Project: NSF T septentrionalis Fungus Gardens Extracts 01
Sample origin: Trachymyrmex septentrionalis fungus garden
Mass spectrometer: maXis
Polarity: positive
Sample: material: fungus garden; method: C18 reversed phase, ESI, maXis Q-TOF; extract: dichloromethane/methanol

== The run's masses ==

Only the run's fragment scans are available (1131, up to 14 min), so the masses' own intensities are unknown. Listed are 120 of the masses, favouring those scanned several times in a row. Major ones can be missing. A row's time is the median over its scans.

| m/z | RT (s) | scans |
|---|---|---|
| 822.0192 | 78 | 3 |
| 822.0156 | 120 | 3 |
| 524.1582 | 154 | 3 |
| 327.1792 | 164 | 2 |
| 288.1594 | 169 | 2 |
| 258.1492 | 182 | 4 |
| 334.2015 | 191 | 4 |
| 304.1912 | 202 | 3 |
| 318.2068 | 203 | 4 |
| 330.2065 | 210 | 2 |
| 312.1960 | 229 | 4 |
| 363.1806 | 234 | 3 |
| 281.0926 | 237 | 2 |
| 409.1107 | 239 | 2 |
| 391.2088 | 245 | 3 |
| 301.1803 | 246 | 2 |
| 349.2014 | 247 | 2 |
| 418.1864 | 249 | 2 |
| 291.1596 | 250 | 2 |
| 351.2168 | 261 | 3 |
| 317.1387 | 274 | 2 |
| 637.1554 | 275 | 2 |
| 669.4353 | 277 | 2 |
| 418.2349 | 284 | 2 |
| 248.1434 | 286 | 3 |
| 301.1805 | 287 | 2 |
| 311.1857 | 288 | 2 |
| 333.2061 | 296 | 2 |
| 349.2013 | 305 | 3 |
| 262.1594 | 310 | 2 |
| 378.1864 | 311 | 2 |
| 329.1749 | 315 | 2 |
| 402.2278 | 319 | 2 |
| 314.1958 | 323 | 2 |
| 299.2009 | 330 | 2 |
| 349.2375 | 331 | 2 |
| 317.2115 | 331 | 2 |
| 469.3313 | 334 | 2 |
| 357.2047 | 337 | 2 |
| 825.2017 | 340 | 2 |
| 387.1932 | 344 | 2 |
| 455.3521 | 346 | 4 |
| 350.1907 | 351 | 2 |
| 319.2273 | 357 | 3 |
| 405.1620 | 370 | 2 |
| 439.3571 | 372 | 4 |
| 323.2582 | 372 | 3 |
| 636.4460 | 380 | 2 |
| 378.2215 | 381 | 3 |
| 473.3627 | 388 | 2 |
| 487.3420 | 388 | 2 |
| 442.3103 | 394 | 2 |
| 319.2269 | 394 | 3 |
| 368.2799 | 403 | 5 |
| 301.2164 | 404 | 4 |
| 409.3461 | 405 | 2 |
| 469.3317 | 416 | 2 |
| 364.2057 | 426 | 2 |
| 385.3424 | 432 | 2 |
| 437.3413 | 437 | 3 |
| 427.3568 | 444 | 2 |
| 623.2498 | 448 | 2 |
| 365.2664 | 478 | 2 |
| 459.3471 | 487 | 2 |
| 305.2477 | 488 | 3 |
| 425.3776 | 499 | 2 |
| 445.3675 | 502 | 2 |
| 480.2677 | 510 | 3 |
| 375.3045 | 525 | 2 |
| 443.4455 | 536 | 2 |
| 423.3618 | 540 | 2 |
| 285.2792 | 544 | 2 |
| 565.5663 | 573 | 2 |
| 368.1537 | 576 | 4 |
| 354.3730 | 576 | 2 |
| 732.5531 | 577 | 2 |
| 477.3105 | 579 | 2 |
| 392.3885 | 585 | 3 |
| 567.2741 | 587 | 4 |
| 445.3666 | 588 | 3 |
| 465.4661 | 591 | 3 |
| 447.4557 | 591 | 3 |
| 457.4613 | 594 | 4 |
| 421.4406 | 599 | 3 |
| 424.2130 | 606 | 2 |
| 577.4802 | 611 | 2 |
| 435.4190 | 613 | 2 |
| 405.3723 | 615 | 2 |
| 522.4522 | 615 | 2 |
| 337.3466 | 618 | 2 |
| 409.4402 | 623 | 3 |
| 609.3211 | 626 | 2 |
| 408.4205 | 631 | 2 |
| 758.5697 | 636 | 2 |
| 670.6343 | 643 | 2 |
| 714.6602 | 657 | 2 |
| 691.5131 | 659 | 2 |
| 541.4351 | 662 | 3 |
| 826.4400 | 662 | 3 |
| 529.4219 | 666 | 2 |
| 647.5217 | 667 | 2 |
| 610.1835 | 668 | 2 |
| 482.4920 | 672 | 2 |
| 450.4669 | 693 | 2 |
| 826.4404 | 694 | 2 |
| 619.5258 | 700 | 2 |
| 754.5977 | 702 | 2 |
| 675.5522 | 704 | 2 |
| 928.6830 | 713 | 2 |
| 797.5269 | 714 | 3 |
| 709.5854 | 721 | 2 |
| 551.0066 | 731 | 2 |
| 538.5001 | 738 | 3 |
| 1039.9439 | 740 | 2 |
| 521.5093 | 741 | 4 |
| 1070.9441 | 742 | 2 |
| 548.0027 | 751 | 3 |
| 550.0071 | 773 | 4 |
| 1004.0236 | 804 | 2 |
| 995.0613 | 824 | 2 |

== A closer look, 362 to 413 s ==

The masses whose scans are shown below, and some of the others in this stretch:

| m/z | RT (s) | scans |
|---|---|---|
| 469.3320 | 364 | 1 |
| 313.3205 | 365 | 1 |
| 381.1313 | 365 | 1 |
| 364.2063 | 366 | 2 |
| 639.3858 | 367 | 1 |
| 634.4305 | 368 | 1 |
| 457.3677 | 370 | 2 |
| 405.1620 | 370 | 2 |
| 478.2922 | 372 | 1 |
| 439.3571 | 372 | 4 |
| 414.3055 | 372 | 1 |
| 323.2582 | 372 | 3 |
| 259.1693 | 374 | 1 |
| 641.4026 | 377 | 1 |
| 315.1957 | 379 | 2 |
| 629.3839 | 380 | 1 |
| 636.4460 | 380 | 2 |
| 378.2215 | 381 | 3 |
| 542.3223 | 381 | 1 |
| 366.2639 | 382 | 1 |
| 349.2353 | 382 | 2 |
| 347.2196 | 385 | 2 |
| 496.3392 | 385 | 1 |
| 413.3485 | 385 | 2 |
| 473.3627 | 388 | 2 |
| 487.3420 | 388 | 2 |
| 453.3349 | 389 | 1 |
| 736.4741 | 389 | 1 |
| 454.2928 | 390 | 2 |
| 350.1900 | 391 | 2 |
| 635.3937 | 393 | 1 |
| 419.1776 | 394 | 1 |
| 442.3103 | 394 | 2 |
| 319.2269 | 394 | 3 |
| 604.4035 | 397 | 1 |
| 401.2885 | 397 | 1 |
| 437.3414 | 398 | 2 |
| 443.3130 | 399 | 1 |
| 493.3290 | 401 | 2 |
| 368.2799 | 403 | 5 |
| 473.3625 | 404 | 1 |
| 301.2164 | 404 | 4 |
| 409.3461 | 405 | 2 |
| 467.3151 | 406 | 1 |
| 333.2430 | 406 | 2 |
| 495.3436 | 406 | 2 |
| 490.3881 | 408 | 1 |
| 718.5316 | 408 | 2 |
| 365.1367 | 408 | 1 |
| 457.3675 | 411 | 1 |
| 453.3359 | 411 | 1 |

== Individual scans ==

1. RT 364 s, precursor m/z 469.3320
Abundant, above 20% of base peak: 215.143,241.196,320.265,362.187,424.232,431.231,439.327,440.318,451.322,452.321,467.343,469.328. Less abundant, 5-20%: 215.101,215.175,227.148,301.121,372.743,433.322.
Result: Tentative composition C30H45O4+. Some main peaks are unassigned, so the spectrum may be mixed.

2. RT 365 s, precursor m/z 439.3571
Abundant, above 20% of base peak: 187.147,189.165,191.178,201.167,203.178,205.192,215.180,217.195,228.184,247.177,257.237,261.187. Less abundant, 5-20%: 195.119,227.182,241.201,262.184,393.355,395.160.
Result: Tentative composition C30H47O2+. Some main peaks are unassigned, so the spectrum may be mixed.

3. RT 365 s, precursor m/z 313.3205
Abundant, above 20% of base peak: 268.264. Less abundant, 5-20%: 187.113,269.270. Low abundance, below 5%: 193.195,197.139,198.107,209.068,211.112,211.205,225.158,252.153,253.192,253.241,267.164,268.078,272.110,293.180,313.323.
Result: The ion is C19H41N2O+. A better scan would help confirm this.
Peaks:
  268.264: C17H34NO+ (C2H7N lost)
  313.323: C19H41N2O+ (precursor)

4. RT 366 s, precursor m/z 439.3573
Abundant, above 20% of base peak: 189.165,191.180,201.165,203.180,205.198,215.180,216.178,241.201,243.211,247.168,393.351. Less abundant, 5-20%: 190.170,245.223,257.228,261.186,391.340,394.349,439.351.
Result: The ion is C30H47O2+. A better scan would help confirm this.

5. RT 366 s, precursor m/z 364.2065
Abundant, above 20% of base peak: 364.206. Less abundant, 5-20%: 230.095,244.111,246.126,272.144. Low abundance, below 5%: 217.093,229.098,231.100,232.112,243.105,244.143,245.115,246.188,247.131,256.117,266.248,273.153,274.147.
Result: Tentative composition C27H26N+. A better scan would help confirm this.
Peaks:
  230.095: C17H12N+
  232.112: C17H14N+
  243.105: C18H13N+•
  244.111: C18H14N+
  272.144: C20H18N+ (C7H8 lost)
  364.206: C27H26N+ (precursor)

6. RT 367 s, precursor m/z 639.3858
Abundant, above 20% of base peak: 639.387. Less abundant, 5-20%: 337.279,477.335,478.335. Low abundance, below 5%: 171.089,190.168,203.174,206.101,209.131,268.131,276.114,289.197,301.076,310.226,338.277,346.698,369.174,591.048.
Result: Tentative composition C36H56NaO8+. A better scan would help confirm this.

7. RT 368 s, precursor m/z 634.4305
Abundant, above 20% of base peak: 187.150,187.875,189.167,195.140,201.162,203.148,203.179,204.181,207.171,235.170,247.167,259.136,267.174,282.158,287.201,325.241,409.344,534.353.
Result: The ion is C36H60NO8+. A better scan would help confirm this.

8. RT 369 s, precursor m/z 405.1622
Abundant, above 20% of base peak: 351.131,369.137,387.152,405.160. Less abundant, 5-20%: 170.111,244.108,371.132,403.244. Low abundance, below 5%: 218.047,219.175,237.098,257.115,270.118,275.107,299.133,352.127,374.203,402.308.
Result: Neutral losses: H2O to 387.152, 3 H2O to 351.131.

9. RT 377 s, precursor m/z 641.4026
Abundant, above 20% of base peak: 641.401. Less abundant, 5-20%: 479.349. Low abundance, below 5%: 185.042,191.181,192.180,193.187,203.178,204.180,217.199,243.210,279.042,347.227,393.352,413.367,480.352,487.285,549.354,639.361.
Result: The ion is C36H58NaO8+.
Peaks:
  185.042: C6H10NaO5+
  243.210: C18H27+
  393.352: C29H45+
  479.349: C30H48NaO3+
  641.401: C36H58NaO8+ (precursor)

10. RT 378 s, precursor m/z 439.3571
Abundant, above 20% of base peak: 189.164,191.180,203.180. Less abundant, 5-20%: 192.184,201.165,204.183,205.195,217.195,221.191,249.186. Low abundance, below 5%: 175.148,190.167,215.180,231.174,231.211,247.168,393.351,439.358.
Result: The ion is C30H47O2+. Likely class: Prenol lipids.
Peaks:
  189.164: C14H21+
  191.180: C14H23+
  203.180: C15H23+
  205.195: C15H25+
  217.195: C16H25+
  393.351: C29H45+ (CH2O2 lost)
  439.358: C30H47O2+ (precursor)

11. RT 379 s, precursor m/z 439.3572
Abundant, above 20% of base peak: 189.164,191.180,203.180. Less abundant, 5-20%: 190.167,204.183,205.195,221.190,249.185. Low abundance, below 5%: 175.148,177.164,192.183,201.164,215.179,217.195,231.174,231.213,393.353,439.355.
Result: The ion is C30H47O2+. Likely class: Prenol lipids.
Peaks:
  177.164: C13H21+
  189.164: C14H21+
  191.180: C14H23+
  201.164: C15H21+
  203.180: C15H23+
  205.195: C15H25+
  221.190: C15H25O+
  249.185: C16H25O2+
  439.355: C30H47O2+ (precursor)

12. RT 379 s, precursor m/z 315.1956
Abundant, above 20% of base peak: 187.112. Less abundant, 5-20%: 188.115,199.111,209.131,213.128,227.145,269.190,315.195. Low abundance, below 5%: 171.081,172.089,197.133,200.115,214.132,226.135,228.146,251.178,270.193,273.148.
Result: 1,4a-dimethyl-9-oxo-7-propan-2-yl-3,4,10,10a-tetrahydro-2H-phenanthrene-1-carboxylic acid, C20H26O3, [M+H]+, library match (level 2). SMILES CC(C)c1ccc2c(c1)C(=O)CC1C(C)(C(=O)O)CCCC21C. Class: Lipids and lipid-like molecules > Prenol lipids.
Peaks:
  187.112: C13H15O+
  199.111: C14H15O+
  213.128: C15H17O+
  269.190: C19H25O+ (CH2O2 lost)
  273.148: C17H21O3+ (C3H6 lost)
  315.195: C20H27O3+ (precursor)

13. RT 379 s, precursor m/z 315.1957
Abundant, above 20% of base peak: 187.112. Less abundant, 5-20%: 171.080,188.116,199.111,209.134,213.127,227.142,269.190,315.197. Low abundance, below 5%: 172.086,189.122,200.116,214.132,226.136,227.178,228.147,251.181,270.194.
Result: Neutral formula C20H26O3 ([M+H]+); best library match 1,4a-dimethyl-9-oxo-7-propan-2-yl-3,4,10,10a-tetrahydro-2H-phenanthrene-1-carboxylic acid, SMILES CC(C)c1ccc2c(c1)C(=O)CC1C(C)(C(=O)O)CCCC21C. Compound class: Lipids and lipid-like molecules > Prenol lipids.
Peaks:
  171.080: C12H11O+
  187.112: C13H15O+
  199.111: C14H15O+
  213.127: C15H17O+
  227.142: C16H19O+ (C4H8O2 lost)
  269.190: C19H25O+ (CH2O2 lost)
  315.197: C20H27O3+ (precursor)

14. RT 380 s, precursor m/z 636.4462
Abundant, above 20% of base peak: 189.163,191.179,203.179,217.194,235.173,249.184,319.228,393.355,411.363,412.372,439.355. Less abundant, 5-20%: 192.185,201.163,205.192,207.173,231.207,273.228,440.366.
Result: The ion is C36H62NO8+. Likely class: Prenol lipids.
Peaks:
  189.163: C14H21+
  191.179: C14H23+
  201.163: C15H21+
  203.179: C15H23+
  249.184: C16H25O2+
  319.228: C23H29N+•
  411.363: C29H47O+
  439.355: C30H47O2+
  440.366: C30H48O2+•

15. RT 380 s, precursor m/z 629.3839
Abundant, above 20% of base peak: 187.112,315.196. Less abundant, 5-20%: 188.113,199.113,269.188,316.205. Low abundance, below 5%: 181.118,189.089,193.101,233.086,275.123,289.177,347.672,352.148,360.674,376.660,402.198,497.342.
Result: Elutes with scan 12, and together they fit one molecule, C20H26O3, as [M+H]+ there and [2M+H]+ here. So this ion is probably C40H53O6+.
Peaks:
  187.112: C13H15O+
  193.101: C15H13+
  315.196: C20H27O3+

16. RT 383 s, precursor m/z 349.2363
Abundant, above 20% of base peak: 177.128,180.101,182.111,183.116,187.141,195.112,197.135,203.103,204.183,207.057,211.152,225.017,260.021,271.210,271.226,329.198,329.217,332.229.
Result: Tentative composition C21H33O4+. Some main peaks are unassigned, so the spectrum may be mixed.

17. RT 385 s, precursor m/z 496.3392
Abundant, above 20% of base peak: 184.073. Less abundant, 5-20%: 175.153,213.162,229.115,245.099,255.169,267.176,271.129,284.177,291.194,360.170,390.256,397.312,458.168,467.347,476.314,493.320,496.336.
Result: The ion is C24H51NO7P+. Likely class: Glycerophospholipids.
Peaks:
  184.073: C5H15NO4P+
  496.336: C24H51NO7P+ (precursor)

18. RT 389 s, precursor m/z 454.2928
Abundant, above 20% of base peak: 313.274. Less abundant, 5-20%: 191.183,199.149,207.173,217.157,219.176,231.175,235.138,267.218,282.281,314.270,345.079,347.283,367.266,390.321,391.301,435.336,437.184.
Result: Lipid: LPE 16:0 (C21H44NO7P, [M+H]+).
Peaks:
  199.149: C15H19+
  231.175: C16H23O+
  313.274: C19H37O3+

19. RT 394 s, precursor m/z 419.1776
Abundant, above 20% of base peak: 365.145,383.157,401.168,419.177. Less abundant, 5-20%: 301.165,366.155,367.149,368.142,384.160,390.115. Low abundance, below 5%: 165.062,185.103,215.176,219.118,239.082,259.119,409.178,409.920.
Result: Tentative formulas, best first: C19H28N2NaO7+, score 0.59. The first would be C19H28N2O7 as [M+Na]+. Under C19H28N2NaO7+: peaks explained: 401.168 C19H26N2NaO6+, 366.155 C18H24NO7+, 301.165 C15H25O6+, 219.118 C17H15+. Neutral losses: H2O to 401.168, 2 H2O to 383.157, 3 H2O to 365.145.

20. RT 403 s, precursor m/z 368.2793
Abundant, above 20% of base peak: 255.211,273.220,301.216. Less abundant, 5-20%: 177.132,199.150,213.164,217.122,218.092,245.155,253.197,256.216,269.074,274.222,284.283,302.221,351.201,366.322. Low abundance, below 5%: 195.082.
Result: The ion is C21H38NO4+. A better scan would help confirm this.
Peaks:
  255.211: C19H27+
  273.220: C19H29O+
  301.216: C20H29O2+

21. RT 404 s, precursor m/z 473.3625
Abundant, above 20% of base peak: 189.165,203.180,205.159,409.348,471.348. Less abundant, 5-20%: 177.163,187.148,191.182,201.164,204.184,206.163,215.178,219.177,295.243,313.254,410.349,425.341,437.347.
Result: Tentatively Maslinic acid, CC1(C)CCC2(C(=O)O)CCC3(C)C(=CCC4C5(C)CC(O)C(O)C(C)(C)C5CCC43C)C2C1 or a related isomer (C30H48O4, [M+H]+). Likely class: Prenol lipids.
Peaks:
  177.163: C13H21+
  187.148: C14H19+
  201.164: C15H21+
  203.180: C15H23+
  205.159: C14H21O+
  295.243: C22H31+
  409.348: C29H45O+ (CH2O2 + H2O lost)
  425.341: C29H45O2+ (CH4O2 lost)

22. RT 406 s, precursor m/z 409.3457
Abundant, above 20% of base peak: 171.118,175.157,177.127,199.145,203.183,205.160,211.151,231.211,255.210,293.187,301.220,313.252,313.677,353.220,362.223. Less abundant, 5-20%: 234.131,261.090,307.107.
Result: Tentative composition C29H45O+. Some main peaks are unassigned, so the spectrum may be mixed.

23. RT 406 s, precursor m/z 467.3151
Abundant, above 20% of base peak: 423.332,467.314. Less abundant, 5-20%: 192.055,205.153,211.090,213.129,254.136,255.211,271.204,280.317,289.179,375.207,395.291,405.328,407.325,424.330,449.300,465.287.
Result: Tentative composition C30H43O4+.

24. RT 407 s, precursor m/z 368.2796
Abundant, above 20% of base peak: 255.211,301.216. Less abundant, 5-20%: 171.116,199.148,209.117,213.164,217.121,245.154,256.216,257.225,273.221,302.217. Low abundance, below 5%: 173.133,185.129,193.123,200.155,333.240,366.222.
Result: Likely formula C21H34O4 ([M+NH4]+, ion C21H38NO4+).
Peaks:
  171.116: C13H15+
  199.148: C15H19+
  209.117: C12H17O3+
  255.211: C19H27+
  273.221: C19H29O+
  301.216: C20H29O2+

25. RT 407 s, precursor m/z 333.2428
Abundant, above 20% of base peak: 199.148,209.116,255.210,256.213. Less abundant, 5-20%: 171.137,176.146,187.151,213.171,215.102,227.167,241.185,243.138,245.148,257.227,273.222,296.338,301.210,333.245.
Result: Comes out with scan 24, and together they fit one molecule, C21H34O4, as [M+NH4]+ there and [M+H-H2O]+ here. So this ion is probably C21H33O3+.
Peaks:
  171.137: C10H19O2+
  199.148: C15H19+
  209.116: C12H17O3+
  255.210: C19H27+ (C2H6O3 lost)
  257.227: C19H29+ (C2H4O3 lost)
  273.222: C19H29O+ (C2H4O2 lost)
  333.245: C21H33O3+ (precursor)

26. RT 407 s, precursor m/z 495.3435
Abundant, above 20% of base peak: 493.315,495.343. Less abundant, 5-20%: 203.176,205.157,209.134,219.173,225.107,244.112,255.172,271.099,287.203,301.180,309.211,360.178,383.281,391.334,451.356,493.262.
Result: Appears at about the same time as scan 21, and the two masses fit one molecule, C30H48O4, as [M+H]+ there and [M+Na]+ here. That would make the ion C30H48NaO4+.

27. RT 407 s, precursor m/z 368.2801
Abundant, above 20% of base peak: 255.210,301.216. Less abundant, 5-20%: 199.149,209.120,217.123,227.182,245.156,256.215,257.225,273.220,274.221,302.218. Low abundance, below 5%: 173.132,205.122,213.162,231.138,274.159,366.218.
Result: Likely formula C21H34O4 ([M+NH4]+, ion C21H38NO4+).
Peaks:
  173.132: C13H17+
  255.210: C19H27+
  257.225: C19H29+
  273.220: C19H29O+
  301.216: C20H29O2+

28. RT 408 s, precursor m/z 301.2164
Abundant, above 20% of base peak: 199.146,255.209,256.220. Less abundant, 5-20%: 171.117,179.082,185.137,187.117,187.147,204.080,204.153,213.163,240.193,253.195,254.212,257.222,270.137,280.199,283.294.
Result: Tentative composition C20H29O2+.

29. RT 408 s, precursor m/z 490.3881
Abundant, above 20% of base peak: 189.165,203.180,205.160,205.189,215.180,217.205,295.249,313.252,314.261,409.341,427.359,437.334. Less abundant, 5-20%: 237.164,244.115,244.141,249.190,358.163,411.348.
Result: Elutes with scan 21, and together they fit one molecule, C30H48O4, as [M+H]+ there and [M+NH4]+ here. So this ion is probably C30H52NO4+.

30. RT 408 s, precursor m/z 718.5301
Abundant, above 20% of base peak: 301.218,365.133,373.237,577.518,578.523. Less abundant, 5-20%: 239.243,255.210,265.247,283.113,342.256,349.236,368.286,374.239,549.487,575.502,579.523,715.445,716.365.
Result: Tentative composition C35H76NO13+. This spectrum alone may not be enough to confirm it.

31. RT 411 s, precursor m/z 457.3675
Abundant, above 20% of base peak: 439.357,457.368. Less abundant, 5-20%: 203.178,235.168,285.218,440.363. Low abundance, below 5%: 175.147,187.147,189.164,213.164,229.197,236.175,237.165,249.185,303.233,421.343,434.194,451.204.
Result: Likely formula C30H48O3 ([M+H]+, ion C30H49O3+).

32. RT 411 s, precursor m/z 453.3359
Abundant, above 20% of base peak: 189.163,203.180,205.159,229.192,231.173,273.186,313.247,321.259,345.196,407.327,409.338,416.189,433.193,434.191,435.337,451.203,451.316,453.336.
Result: The ion is C30H45O3+. Some main peaks are unassigned, so the spectrum may be mixed.

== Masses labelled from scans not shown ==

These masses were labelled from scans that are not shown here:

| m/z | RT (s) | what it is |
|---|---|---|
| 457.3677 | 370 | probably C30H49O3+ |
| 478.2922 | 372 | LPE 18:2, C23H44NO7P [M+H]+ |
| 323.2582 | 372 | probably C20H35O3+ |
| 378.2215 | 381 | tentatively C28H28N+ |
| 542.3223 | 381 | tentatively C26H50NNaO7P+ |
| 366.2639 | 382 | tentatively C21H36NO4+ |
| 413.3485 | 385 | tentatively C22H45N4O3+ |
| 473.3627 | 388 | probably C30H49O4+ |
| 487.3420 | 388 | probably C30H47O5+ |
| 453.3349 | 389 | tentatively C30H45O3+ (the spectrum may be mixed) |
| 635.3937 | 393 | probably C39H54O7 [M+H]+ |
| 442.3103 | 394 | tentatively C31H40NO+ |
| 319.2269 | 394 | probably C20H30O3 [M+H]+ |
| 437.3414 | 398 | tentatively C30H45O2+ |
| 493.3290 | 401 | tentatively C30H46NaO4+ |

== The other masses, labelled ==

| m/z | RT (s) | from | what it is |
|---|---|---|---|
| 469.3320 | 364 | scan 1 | tentatively C30H45O4+ (the spectrum may be mixed) |
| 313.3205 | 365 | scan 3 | probably C19H41N2O+ |
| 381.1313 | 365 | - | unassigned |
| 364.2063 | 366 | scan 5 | tentatively C27H26N+ |
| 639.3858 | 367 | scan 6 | tentatively C36H56NaO8+ |
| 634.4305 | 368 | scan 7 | probably C36H60NO8+ |
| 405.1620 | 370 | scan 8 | unassigned |
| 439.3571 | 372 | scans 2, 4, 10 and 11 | tentatively C30H47O2+ (the spectrum may be mixed) |
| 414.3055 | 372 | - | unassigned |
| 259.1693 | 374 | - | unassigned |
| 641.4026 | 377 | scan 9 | C36H58NaO8+ |
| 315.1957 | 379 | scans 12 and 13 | putatively 1,4a-dimethyl-9-oxo-7-propan-2-yl-3,4,10,10a-tetrahydro-2H-phenanthrene-1-carboxylic acid, C20H26O3 [M+H]+ |
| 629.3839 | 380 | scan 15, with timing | probably [2M+H]+ of the molecule that gives 315.1957 (C20H26O3) |
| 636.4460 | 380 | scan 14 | C36H62NO8+ |
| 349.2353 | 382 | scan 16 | tentatively C21H33O4+ (the spectrum may be mixed) |
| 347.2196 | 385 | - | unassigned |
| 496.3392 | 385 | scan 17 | C24H51NO7P+ |
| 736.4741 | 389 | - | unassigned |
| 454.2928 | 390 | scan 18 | LPE 16:0, C21H44NO7P [M+H]+ |
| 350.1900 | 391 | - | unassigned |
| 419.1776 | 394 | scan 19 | unassigned |
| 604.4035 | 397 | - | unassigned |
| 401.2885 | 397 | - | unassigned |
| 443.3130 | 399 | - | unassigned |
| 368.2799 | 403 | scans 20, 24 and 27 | probably C21H34O4 [M+NH4]+ |
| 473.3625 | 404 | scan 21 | tentatively Maslinic acid or an isomer, C30H48O4 [M+H]+ |
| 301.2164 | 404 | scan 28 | tentatively C20H29O2+ |
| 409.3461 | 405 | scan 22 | tentatively C29H45O+ (the spectrum may be mixed) |
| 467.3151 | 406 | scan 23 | tentatively C30H43O4+ |
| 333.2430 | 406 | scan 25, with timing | probably [M+H-H2O]+ of the molecule that gives 368.2799 (C21H34O4) |
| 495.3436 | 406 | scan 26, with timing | probably [M+Na]+ of the molecule that gives 473.3625 (tentatively Maslinic acid or an isomer) |
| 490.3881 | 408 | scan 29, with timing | probably [M+NH4]+ of the molecule that gives 473.3625 (tentatively Maslinic acid or an isomer) |
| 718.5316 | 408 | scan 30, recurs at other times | tentatively C35H76NO13+ (perhaps background, or a peak's tail) |
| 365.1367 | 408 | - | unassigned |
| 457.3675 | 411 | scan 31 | probably C30H48O3 [M+H]+ |
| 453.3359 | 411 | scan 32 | probably C30H45O3+ (the spectrum may be mixed) |

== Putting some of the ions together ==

- At 379 s, 2 masses probably come from one molecule, putatively 1,4a-dimethyl-9-oxo-7-propan-2-yl-3,4,10,10a-tetrahydro-2H-phenanthrene-1-carboxylic acid (C20H26O3): 315.1957 [M+H]+ and 629.3839 [2M+H]+.
- At 403 s, 2 masses probably come from one molecule, C21H34O4: 368.2799 [M+NH4]+ and 333.2430 [M+H-H2O]+.
- At 404 s, 3 masses probably come from one molecule, tentatively Maslinic acid or an isomer (C30H48O4): 473.3625 [M+H]+, 495.3436 [M+Na]+ and 490.3881 [M+NH4]+.